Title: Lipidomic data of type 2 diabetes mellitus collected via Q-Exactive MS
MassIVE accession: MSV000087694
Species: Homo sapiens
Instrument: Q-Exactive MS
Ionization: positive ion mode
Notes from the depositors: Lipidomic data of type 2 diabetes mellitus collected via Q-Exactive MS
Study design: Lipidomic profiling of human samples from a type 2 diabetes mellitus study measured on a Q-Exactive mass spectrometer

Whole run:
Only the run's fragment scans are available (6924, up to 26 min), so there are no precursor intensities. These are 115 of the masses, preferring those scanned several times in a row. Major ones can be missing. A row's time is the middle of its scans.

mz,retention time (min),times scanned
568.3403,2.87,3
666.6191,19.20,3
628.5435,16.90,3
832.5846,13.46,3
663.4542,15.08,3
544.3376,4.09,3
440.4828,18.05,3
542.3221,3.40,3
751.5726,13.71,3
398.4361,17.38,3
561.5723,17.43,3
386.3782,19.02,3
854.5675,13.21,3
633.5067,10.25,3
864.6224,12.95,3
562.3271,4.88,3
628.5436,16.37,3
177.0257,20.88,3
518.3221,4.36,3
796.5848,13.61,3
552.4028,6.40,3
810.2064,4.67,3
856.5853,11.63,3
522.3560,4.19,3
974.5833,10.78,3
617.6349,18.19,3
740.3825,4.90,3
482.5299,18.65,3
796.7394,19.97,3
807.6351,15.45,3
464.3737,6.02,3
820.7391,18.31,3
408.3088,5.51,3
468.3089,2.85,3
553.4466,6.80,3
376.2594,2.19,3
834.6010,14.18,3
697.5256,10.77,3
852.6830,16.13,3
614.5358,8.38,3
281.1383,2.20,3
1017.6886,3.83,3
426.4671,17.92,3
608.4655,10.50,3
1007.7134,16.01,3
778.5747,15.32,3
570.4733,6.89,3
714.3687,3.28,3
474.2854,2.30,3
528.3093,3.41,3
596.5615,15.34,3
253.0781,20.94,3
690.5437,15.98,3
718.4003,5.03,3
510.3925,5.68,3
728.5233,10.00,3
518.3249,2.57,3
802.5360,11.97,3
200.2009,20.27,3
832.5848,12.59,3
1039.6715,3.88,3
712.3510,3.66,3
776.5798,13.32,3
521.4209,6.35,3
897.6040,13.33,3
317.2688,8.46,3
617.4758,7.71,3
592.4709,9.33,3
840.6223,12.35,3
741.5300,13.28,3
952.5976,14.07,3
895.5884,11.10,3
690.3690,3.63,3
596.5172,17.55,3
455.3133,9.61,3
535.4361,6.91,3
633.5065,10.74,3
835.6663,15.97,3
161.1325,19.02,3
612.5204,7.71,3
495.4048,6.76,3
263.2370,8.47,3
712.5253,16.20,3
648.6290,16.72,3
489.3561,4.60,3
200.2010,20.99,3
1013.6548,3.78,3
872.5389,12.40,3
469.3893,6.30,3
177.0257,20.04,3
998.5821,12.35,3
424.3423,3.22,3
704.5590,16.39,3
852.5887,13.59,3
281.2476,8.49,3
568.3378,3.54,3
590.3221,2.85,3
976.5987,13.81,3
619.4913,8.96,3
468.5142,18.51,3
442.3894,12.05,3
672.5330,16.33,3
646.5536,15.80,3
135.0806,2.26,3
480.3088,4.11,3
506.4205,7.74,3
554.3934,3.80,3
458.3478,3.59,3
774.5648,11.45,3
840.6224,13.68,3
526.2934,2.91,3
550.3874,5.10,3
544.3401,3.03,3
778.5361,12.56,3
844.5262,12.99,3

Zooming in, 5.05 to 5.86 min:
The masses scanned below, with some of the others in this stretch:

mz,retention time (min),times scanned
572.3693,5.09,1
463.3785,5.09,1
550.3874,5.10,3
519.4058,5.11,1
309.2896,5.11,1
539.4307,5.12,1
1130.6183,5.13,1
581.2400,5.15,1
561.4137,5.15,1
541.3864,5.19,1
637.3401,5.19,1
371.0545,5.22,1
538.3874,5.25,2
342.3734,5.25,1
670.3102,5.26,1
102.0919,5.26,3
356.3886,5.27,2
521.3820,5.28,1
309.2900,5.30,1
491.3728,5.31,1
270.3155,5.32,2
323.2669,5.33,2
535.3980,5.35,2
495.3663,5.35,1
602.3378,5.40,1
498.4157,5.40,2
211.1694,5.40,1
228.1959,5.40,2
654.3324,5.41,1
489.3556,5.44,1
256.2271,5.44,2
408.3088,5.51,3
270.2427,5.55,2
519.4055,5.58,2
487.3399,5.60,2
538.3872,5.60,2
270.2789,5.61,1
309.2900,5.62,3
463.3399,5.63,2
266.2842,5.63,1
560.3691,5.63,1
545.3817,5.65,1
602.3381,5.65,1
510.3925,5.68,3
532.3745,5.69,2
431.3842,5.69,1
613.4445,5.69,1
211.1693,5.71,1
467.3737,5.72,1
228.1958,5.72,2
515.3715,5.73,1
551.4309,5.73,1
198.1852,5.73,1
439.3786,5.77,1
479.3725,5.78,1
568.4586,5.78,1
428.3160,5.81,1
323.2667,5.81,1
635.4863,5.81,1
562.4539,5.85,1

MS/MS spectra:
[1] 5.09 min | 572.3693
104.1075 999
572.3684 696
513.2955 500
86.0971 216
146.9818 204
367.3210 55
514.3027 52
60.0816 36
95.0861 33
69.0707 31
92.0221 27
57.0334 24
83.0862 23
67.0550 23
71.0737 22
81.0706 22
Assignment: C28H56NNaO7P+; most likely C28H56NO7P as [M+Na]+. No structure assigned. Confidence 0.99.
Fragment ions:
- m/z 572.3684 C28H56NNaO7P+ (precursor)
- m/z 367.3210 C23H43O3+
- m/z 146.9818 C2H5NaO4P+
- m/z 104.1075 C5H14NO+
- m/z 86.0971 C5H12N+

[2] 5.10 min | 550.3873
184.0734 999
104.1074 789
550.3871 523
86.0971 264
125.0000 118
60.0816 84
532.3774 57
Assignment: Elutes with scan 1, and the two masses fit one molecule, C28H56NO7P, as [M+Na]+ there and [M+H]+ here. lysophosphatidylcholine; LPC 20:1; C28H56NO7P; [M+H]+. Double-bond position and branching are not determined.
Fragment ions:
- m/z 550.3871 C28H57NO7P+ (precursor)
- m/z 532.3774 C28H55NO6P+
- m/z 184.0734 C5H15NO4P+
- m/z 125.0000 C2H6O4P+
- m/z 104.1074 C5H14NO+
- m/z 86.0971 C5H12N+
- m/z 60.0816 C3H10N+

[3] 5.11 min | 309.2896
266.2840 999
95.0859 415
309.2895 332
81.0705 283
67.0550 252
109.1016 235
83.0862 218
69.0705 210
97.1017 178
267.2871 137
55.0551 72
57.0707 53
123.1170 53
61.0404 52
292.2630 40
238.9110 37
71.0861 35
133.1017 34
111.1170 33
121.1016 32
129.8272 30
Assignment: The ion is C19H37N2O+. Confidence 0.95. Likely class: Carboximidic acids and derivatives.
Fragment ions:
- m/z 309.2895 C19H37N2O+ (precursor)
- m/z 123.1170 C9H15+
- m/z 109.1016 C8H13+
- m/z 97.1017 C7H13+
- m/z 95.0859 C7H11+
- m/z 83.0862 C6H11+
- m/z 81.0705 C6H9+
- m/z 69.0705 C5H9+
- m/z 67.0550 C5H7+
- m/z 57.0707 C4H9+
- m/z 55.0551 C4H7+

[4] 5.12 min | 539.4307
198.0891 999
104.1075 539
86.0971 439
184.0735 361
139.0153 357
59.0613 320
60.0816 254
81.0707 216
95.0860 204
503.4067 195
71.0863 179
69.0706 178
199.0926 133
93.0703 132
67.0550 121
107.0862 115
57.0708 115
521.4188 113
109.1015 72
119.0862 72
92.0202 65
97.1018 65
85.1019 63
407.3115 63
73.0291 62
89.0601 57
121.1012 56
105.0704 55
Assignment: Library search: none. No confident formula. Small ions: 121.1012 C9H13+, 119.0862 C9H11+, 109.1015 C8H13+, 107.0862 C8H11+, 105.0704 C8H9+, 104.1075 C5H14NO+, 97.1018 C7H13+, 95.0860 C7H11+, 93.0703 C7H9+, 89.0601 C4H9O2+, 86.0971 C5H12N+, 85.1019 C6H13+, 73.0291 C3H5O2+, 71.0863 C5H11+, 69.0706 C5H9+. Commonly read as 104.1075 (choline), though other structures fit.

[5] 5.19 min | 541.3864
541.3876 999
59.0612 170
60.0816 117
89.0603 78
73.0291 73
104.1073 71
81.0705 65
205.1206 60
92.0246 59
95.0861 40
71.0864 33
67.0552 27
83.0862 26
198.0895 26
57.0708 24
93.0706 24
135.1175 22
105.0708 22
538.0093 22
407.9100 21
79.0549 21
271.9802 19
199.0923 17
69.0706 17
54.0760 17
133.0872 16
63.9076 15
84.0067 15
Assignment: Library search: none. No confident formula. Small ions: 135.1175 C10H15+, 104.1073 C5H14NO+, 95.0861 C7H11+, 93.0706 C7H9+, 92.0246 C4H2N3+, 89.0603 C4H9O2+, 83.0862 C6H11+, 81.0705 C6H9+, 79.0549 C6H7+, 73.0291 C3H5O2+. Commonly read as 104.1073 (choline), 89.0603 (polyethylene glycol unit), though other structures fit.

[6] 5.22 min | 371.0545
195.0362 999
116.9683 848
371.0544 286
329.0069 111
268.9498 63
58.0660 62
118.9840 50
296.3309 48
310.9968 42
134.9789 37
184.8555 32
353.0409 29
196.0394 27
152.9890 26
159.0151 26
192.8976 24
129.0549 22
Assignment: Reads as metal adduct ion. Confidence 0.78.

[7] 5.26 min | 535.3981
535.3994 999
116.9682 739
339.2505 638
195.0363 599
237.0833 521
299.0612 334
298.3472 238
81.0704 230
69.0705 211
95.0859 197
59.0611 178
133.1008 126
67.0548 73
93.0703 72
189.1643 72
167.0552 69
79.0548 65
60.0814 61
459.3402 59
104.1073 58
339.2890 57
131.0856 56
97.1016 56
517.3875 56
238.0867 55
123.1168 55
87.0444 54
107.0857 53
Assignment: Tentative composition C32H55O6+. This scan alone may not settle the call. Much of the strong signal is not assigned to this ion.

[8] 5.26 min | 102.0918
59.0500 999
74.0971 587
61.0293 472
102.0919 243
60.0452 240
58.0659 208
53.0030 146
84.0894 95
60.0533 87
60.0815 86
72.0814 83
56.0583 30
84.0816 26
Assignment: Tentative composition C5H12NO+. Confidence 0.90.
Fragment ions:
- m/z 102.0919 C5H12NO+ (precursor)
- m/z 74.0971 C4H12N+
- m/z 72.0814 C4H10N+
- m/z 60.0815 C3H10N+
- m/z 60.0452 C2H6NO+
- m/z 59.0500 C3H7O+
- m/z 58.0659 C3H8N+

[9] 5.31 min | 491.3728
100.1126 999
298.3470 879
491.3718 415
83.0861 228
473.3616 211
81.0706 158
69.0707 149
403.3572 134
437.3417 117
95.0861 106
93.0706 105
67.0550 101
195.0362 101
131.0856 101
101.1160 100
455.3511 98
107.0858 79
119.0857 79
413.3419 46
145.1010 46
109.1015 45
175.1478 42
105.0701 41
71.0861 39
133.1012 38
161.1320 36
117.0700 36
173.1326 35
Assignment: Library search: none. No confident formula. Precursor loses 3 H2O to 437.3417. Small ions: 131.0856 C10H11+, 119.0857 C9H11+, 107.0858 C8H11+, 100.1126 C6H14N+, 95.0861 C7H11+, 93.0706 C7H9+, 83.0861 C6H11+, 81.0706 C6H9+, 67.0550 C5H7+.

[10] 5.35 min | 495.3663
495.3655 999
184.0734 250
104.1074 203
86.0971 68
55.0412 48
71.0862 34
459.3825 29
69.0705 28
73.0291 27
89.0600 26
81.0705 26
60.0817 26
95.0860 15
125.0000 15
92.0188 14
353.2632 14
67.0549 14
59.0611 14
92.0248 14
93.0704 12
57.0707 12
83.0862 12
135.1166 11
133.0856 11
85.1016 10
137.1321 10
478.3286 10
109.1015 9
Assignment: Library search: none. No confident formula. Small ions: 104.1074 C5H14NO+, 95.0860 C7H11+, 92.0248 C4H2N3+, 89.0600 C4H9O2+, 86.0971 C5H12N+, 81.0705 C6H9+, 73.0291 C3H5O2+, 71.0862 C5H11+, 69.0705 C5H9+, 67.0549 C5H7+, 59.0611 C2H7N2+. Commonly read as 104.1074 (choline), though other structures fit.

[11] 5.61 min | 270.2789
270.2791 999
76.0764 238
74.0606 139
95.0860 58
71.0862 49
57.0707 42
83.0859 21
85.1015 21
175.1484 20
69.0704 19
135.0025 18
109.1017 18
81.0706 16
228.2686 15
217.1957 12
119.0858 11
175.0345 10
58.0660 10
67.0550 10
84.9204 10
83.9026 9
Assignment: The ion is C17H36NO+. Confidence 0.98.
Fragment ions:
- m/z 270.2791 C17H36NO+ (precursor)
- m/z 228.2686 C15H34N+
- m/z 109.1017 C8H13+
- m/z 95.0860 C7H11+
- m/z 85.1015 C6H13+
- m/z 83.0859 C6H11+
- m/z 81.0706 C6H9+
- m/z 76.0764 C3H10NO+
- m/z 74.0606 C3H8NO+
- m/z 71.0862 C5H11+
- m/z 69.0704 C5H9+
- m/z 67.0550 C5H7+
- m/z 58.0660 C3H8N+
- m/z 57.0707 C4H9+

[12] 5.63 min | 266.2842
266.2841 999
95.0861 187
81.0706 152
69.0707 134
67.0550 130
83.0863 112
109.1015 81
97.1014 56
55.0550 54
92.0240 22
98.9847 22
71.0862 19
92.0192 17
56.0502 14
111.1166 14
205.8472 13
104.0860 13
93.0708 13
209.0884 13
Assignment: The ion is C18H36N+. Confidence 1.00.
Fragment ions:
- m/z 266.2841 C18H36N+ (precursor)
- m/z 111.1166 C8H15+
- m/z 109.1015 C8H13+
- m/z 97.1014 C7H13+
- m/z 95.0861 C7H11+
- m/z 93.0708 C7H9+
- m/z 83.0863 C6H11+
- m/z 81.0706 C6H9+
- m/z 71.0862 C5H11+
- m/z 69.0707 C5H9+
- m/z 67.0550 C5H7+
- m/z 56.0502 C3H6N+
- m/z 55.0550 C4H7+

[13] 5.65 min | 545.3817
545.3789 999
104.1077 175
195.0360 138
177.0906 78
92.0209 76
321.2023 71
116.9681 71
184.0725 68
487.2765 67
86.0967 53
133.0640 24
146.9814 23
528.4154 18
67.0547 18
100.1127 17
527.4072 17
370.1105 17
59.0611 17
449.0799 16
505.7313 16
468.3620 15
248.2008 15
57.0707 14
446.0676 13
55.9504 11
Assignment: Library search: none. No confident formula. Small ions: 104.1077 C5H14NO+, 100.1127 C6H14N+, 86.0967 C5H12N+, 67.0547 C5H7+. Commonly read as 104.1077 (choline), though other structures fit.

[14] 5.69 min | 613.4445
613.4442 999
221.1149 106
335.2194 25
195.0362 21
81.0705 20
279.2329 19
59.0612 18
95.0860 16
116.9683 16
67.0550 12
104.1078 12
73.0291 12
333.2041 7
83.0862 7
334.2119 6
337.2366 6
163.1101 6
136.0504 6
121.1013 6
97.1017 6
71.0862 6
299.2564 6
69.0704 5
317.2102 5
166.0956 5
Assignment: The ion is C36H62NaO6+. Another ion of the same compound would help confirm this. Confidence 0.91.
Fragment ions:
- m/z 613.4442 C36H62NaO6+ (precursor)
- m/z 337.2366 C18H34NaO4+
- m/z 333.2041 C18H30NaO4+
- m/z 317.2102 C18H30NaO3+
- m/z 279.2329 C18H31O2+
- m/z 221.1149 C11H18NaO3+
- m/z 163.1101 C9H16NaO+
- m/z 121.1013 C9H13+
- m/z 97.1017 C7H13+
- m/z 95.0860 C7H11+
- m/z 83.0862 C6H11+
- m/z 81.0705 C6H9+
- m/z 73.0291 C3H5O2+
- m/z 71.0862 C5H11+
- m/z 69.0704 C5H9+
- m/z 67.0550 C5H7+

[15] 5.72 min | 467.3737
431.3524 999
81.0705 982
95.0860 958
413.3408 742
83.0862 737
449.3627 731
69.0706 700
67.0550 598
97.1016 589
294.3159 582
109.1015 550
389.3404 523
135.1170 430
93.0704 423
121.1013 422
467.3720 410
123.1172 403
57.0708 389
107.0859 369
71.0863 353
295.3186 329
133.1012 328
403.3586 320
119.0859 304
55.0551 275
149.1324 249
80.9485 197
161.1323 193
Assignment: The ion is C28H51O5+. Confidence 0.91.
Fragment ions:
- m/z 467.3720 C28H51O5+ (precursor)
- m/z 431.3524 C28H47O3+
- m/z 403.3586 C27H47O2+
- m/z 161.1323 C12H17+
- m/z 149.1324 C11H17+
- m/z 135.1170 C10H15+
- m/z 133.1012 C10H13+
- m/z 123.1172 C9H15+
- m/z 121.1013 C9H13+
- m/z 119.0859 C9H11+
- m/z 109.1015 C8H13+
- m/z 107.0859 C8H11+
- m/z 97.1016 C7H13+
- m/z 95.0860 C7H11+
- m/z 93.0704 C7H9+
- m/z 83.0862 C6H11+
- m/z 81.0705 C6H9+
- m/z 71.0863 C5H11+
- m/z 69.0706 C5H9+
- m/z 67.0550 C5H7+
- m/z 57.0708 C4H9+
- m/z 55.0551 C4H7+

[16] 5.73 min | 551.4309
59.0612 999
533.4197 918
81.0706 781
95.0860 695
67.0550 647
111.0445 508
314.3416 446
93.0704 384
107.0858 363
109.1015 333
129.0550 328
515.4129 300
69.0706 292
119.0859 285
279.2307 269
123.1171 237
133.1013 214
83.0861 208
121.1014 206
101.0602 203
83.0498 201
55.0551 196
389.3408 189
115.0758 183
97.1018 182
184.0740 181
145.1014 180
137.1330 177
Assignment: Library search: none. No confident formula. Small ions: 145.1014 C11H13+, 137.1330 C10H17+, 133.1013 C10H13+, 129.0550 C6H9O3+, 123.1171 C9H15+, 121.1014 C9H13+, 119.0859 C9H11+, 115.0758 C6H11O2+, 111.0445 C6H7O2+, 109.1015 C8H13+, 107.0858 C8H11+, 101.0602 C5H9O2+, 97.1018 C7H13+, 95.0860 C7H11+, 93.0704 C7H9+, 83.0861 C6H11+, 83.0498 C5H7O+, 81.0706 C6H9+.

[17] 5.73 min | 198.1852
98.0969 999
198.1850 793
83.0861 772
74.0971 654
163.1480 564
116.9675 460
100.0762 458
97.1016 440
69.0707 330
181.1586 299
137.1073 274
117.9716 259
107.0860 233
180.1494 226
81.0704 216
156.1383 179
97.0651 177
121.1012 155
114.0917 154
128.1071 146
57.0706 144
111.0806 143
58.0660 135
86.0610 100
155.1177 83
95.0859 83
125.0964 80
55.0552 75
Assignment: The ion is C12H24NO+. Confidence 1.00.
Fragment ions:
- m/z 198.1850 C12H24NO+ (precursor)
- m/z 181.1586 C12H21O+
- m/z 163.1480 C12H19+
- m/z 156.1383 C9H18NO+
- m/z 128.1071 C7H14NO+
- m/z 125.0964 C8H13O+
- m/z 121.1012 C9H13+
- m/z 114.0917 C6H12NO+
- m/z 111.0806 C7H11O+
- m/z 107.0860 C8H11+
- m/z 100.0762 C5H10NO+
- m/z 98.0969 C6H12N+
- m/z 97.1016 C7H13+
- m/z 97.0651 C6H9O+
- m/z 95.0859 C7H11+
- m/z 86.0610 C4H8NO+
- m/z 83.0861 C6H11+
- m/z 81.0704 C6H9+
- m/z 74.0971 C4H12N+
- m/z 69.0707 C5H9+
- m/z 58.0660 C3H8N+
- m/z 57.0706 C4H9+
- m/z 55.0552 C4H7+

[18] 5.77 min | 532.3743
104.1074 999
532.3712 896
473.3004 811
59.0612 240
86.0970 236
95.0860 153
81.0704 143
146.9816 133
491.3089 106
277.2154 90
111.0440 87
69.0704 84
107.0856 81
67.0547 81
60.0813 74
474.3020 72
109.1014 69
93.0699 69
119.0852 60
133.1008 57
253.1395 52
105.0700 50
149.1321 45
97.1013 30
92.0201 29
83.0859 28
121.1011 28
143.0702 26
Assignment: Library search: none. No confident formula. Small ions: 109.1014 C8H13+, 107.0856 C8H11+, 105.0700 C8H9+, 104.1074 C5H14NO+, 95.0860 C7H11+, 93.0699 C7H9+, 86.0970 C5H12N+, 81.0704 C6H9+, 69.0704 C5H9+, 67.0547 C5H7+, 60.0813 C3H10N+. Commonly read as 104.1074 (choline), 86.0970 (leucine or isoleucine immonium), though other structures fit.

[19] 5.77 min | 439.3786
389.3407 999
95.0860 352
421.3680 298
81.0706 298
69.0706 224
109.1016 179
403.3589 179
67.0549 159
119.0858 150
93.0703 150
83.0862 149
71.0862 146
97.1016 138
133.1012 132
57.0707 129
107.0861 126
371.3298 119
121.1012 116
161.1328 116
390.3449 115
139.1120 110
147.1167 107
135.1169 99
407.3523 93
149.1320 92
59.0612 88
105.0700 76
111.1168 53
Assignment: C27H51O4+; most likely C27H50O4 as [M+H]+. No structure assigned. Confidence 0.87.
Fragment ions:
- m/z 403.3589 C27H47O2+
- m/z 161.1328 C12H17+
- m/z 147.1167 C11H15+
- m/z 139.1120 C9H15O+
- m/z 135.1169 C10H15+
- m/z 133.1012 C10H13+
- m/z 121.1012 C9H13+
- m/z 119.0858 C9H11+
- m/z 111.1168 C8H15+
- m/z 109.1016 C8H13+
- m/z 107.0861 C8H11+
- m/z 105.0700 C8H9+
- m/z 97.1016 C7H13+
- m/z 95.0860 C7H11+
- m/z 93.0703 C7H9+
- m/z 83.0862 C6H11+
- m/z 81.0706 C6H9+
- m/z 71.0862 C5H11+
- m/z 69.0706 C5H9+
- m/z 67.0549 C5H7+
- m/z 57.0707 C4H9+

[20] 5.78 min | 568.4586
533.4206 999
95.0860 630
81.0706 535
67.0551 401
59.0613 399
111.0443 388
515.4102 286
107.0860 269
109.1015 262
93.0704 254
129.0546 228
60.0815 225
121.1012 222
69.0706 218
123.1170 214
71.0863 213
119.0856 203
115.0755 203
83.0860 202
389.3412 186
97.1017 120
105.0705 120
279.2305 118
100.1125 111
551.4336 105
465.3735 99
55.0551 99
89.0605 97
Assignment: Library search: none. Ranked ion formulas (unconfirmed): C33H62NO6+ 0.54. Under C33H62NO6+: assigned product ions: 551.4336 C33H59O6+, 533.4206 C33H57O5+, 515.4102 C33H55O4+, 465.3735 C32H49O2+, 129.0546 C6H9O3+, 123.1170 C9H15+, 121.1012 C9H13+, 119.0856 C9H11+, 115.0755 C6H11O2+, 111.0443 C6H7O2+, 109.1015 C8H13+, 107.0860 C8H11+, 105.0705 C8H9+, 97.1017 C7H13+, 95.0860 C7H11+, 93.0704 C7H9+, 83.0860 C6H11+, 81.0706 C6H9+, 71.0863 C5H11+, 69.0706 C5H9+, 67.0551 C5H7+, 55.0551 C4H7+. Precursor loses NH3 to 551.4336.

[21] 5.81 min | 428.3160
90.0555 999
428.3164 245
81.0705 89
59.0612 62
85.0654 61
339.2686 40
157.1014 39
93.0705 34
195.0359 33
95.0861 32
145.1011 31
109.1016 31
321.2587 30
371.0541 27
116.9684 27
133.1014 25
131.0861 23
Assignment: The ion is C27H42NO3+. Confidence 0.99.
Fragment ions:
- m/z 428.3164 C27H42NO3+ (precursor)
- m/z 339.2686 C24H35O+
- m/z 90.0555 C3H8NO2+
- m/z 85.0654 C5H9O+
- m/z 81.0705 C6H9+
Structure candidates for C27H45NO5 [M+H-2H2O]+, most likely first:
- Ala-HDCA, CC(NC(=O)CCC(C)C1CCC2C3CC(O)C4CC(O)CCC4(C)C3CCC12C)C(=O)O (in silico), p=0.12
- COC1CCC2(C)C(C1)CC(O)C1C2CCC2(C)C(C(C)CCC(=O)NCC(=O)O)CCC12, p=0.10
- COC1CC2CC(O)CCC2(C)C2CCC3(C)C(C(C)CCC(=O)NCC(=O)O)CCC3C12, p=0.04
- none of these, p=0.74

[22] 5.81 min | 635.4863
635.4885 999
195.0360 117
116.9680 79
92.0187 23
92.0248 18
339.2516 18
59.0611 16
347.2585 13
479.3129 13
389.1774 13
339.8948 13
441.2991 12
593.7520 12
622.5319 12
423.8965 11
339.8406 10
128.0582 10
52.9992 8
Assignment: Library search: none. No confident formula. Small ions: 92.0248 C4H2N3+, 59.0611 C2H7N2+.

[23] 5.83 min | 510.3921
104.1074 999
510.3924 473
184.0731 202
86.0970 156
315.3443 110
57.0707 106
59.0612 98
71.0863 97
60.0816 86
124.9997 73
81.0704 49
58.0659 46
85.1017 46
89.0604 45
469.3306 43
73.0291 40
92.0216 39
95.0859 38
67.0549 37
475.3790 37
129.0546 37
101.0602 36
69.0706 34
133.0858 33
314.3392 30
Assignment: Tentatively the lipid LPC O-18:0 (C26H56NO6P, [M+H]+). Confidence 0.57.
Fragment ions:
- m/z 510.3924 C26H57NO6P+ (precursor)
- m/z 184.0731 C5H15NO4P+
- m/z 124.9997 C2H6O4P+
- m/z 104.1074 C5H14NO+
- m/z 86.0970 C5H12N+
- m/z 85.1017 C6H13+
- m/z 81.0704 C6H9+
- m/z 71.0863 C5H11+
- m/z 60.0816 C3H10N+
- m/z 58.0659 C3H8N+
- m/z 57.0707 C4H9+

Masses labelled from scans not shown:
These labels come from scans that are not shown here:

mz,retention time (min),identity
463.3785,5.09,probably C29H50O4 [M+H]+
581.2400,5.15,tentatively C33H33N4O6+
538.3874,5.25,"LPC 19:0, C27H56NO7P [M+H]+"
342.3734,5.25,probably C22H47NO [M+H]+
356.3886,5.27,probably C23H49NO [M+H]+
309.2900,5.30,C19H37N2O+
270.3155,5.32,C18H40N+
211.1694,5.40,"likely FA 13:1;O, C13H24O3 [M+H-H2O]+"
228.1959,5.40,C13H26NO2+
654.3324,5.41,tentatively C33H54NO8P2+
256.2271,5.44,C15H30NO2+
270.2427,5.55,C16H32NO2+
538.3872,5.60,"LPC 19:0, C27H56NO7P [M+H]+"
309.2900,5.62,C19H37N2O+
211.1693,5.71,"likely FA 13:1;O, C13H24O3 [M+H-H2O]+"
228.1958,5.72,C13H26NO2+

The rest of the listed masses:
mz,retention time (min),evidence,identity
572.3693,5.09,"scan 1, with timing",probably [M+Na]+ of the molecule that gives 550.3874 (LPC 20:1)
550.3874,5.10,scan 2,"LPC 20:1, C28H56NO7P [M+H]+"
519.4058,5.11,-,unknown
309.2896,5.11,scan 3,C19H37N2O+
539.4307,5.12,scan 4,unknown
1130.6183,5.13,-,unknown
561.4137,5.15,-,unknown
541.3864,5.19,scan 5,unknown
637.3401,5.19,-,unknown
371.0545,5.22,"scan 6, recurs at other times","probably a metal adduct ion (perhaps background, or a peak's tail)"
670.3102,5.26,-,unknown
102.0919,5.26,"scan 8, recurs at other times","tentatively C5H12NO+ (perhaps background, or a peak's tail)"
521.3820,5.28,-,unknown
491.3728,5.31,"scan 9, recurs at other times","unknown (perhaps background, or a peak's tail)"
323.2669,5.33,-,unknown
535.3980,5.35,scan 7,tentatively C32H55O6+ (the spectrum may be mixed)
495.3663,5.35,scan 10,unknown
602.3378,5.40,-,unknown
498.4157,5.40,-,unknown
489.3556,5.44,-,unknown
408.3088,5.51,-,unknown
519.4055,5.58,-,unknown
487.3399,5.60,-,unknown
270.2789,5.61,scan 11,C17H36NO+
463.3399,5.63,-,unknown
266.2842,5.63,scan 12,C18H36N+
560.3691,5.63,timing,probably [M+Na]+ of the molecule that gives 538.3872 (LPC 19:0)
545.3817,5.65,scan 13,unknown
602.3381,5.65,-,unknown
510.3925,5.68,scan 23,"tentatively LPC O-18:0, C26H56NO6P [M+H]+"
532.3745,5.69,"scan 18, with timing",probably [M+Na]+ of the molecule that gives 510.3925 (tentatively LPC O-18:0)
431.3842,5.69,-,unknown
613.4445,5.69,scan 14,probably C36H62NaO6+
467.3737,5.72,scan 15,C28H51O5+
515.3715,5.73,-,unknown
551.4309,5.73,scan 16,unknown
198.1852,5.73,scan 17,C12H24NO+
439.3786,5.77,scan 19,probably C27H50O4 [M+H]+
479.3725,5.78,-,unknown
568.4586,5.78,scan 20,unknown
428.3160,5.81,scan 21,C27H42NO3+
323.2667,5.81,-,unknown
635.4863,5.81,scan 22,unknown
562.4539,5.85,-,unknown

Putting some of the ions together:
- At 5.10 min, 2 masses probably come from one molecule, LPC 20:1 (C28H56NO7P): 550.3874 [M+H]+ and 572.3693 [M+Na]+.
- At 5.60 min, 2 masses probably come from one molecule, LPC 19:0 (C27H56NO7P): 538.3872 [M+H]+ and 560.3691 [M+Na]+.
- At 5.68 min, 2 masses probably come from one molecule, tentatively LPC O-18:0 (C26H56NO6P): 510.3925 [M+H]+ and 532.3745 [M+Na]+.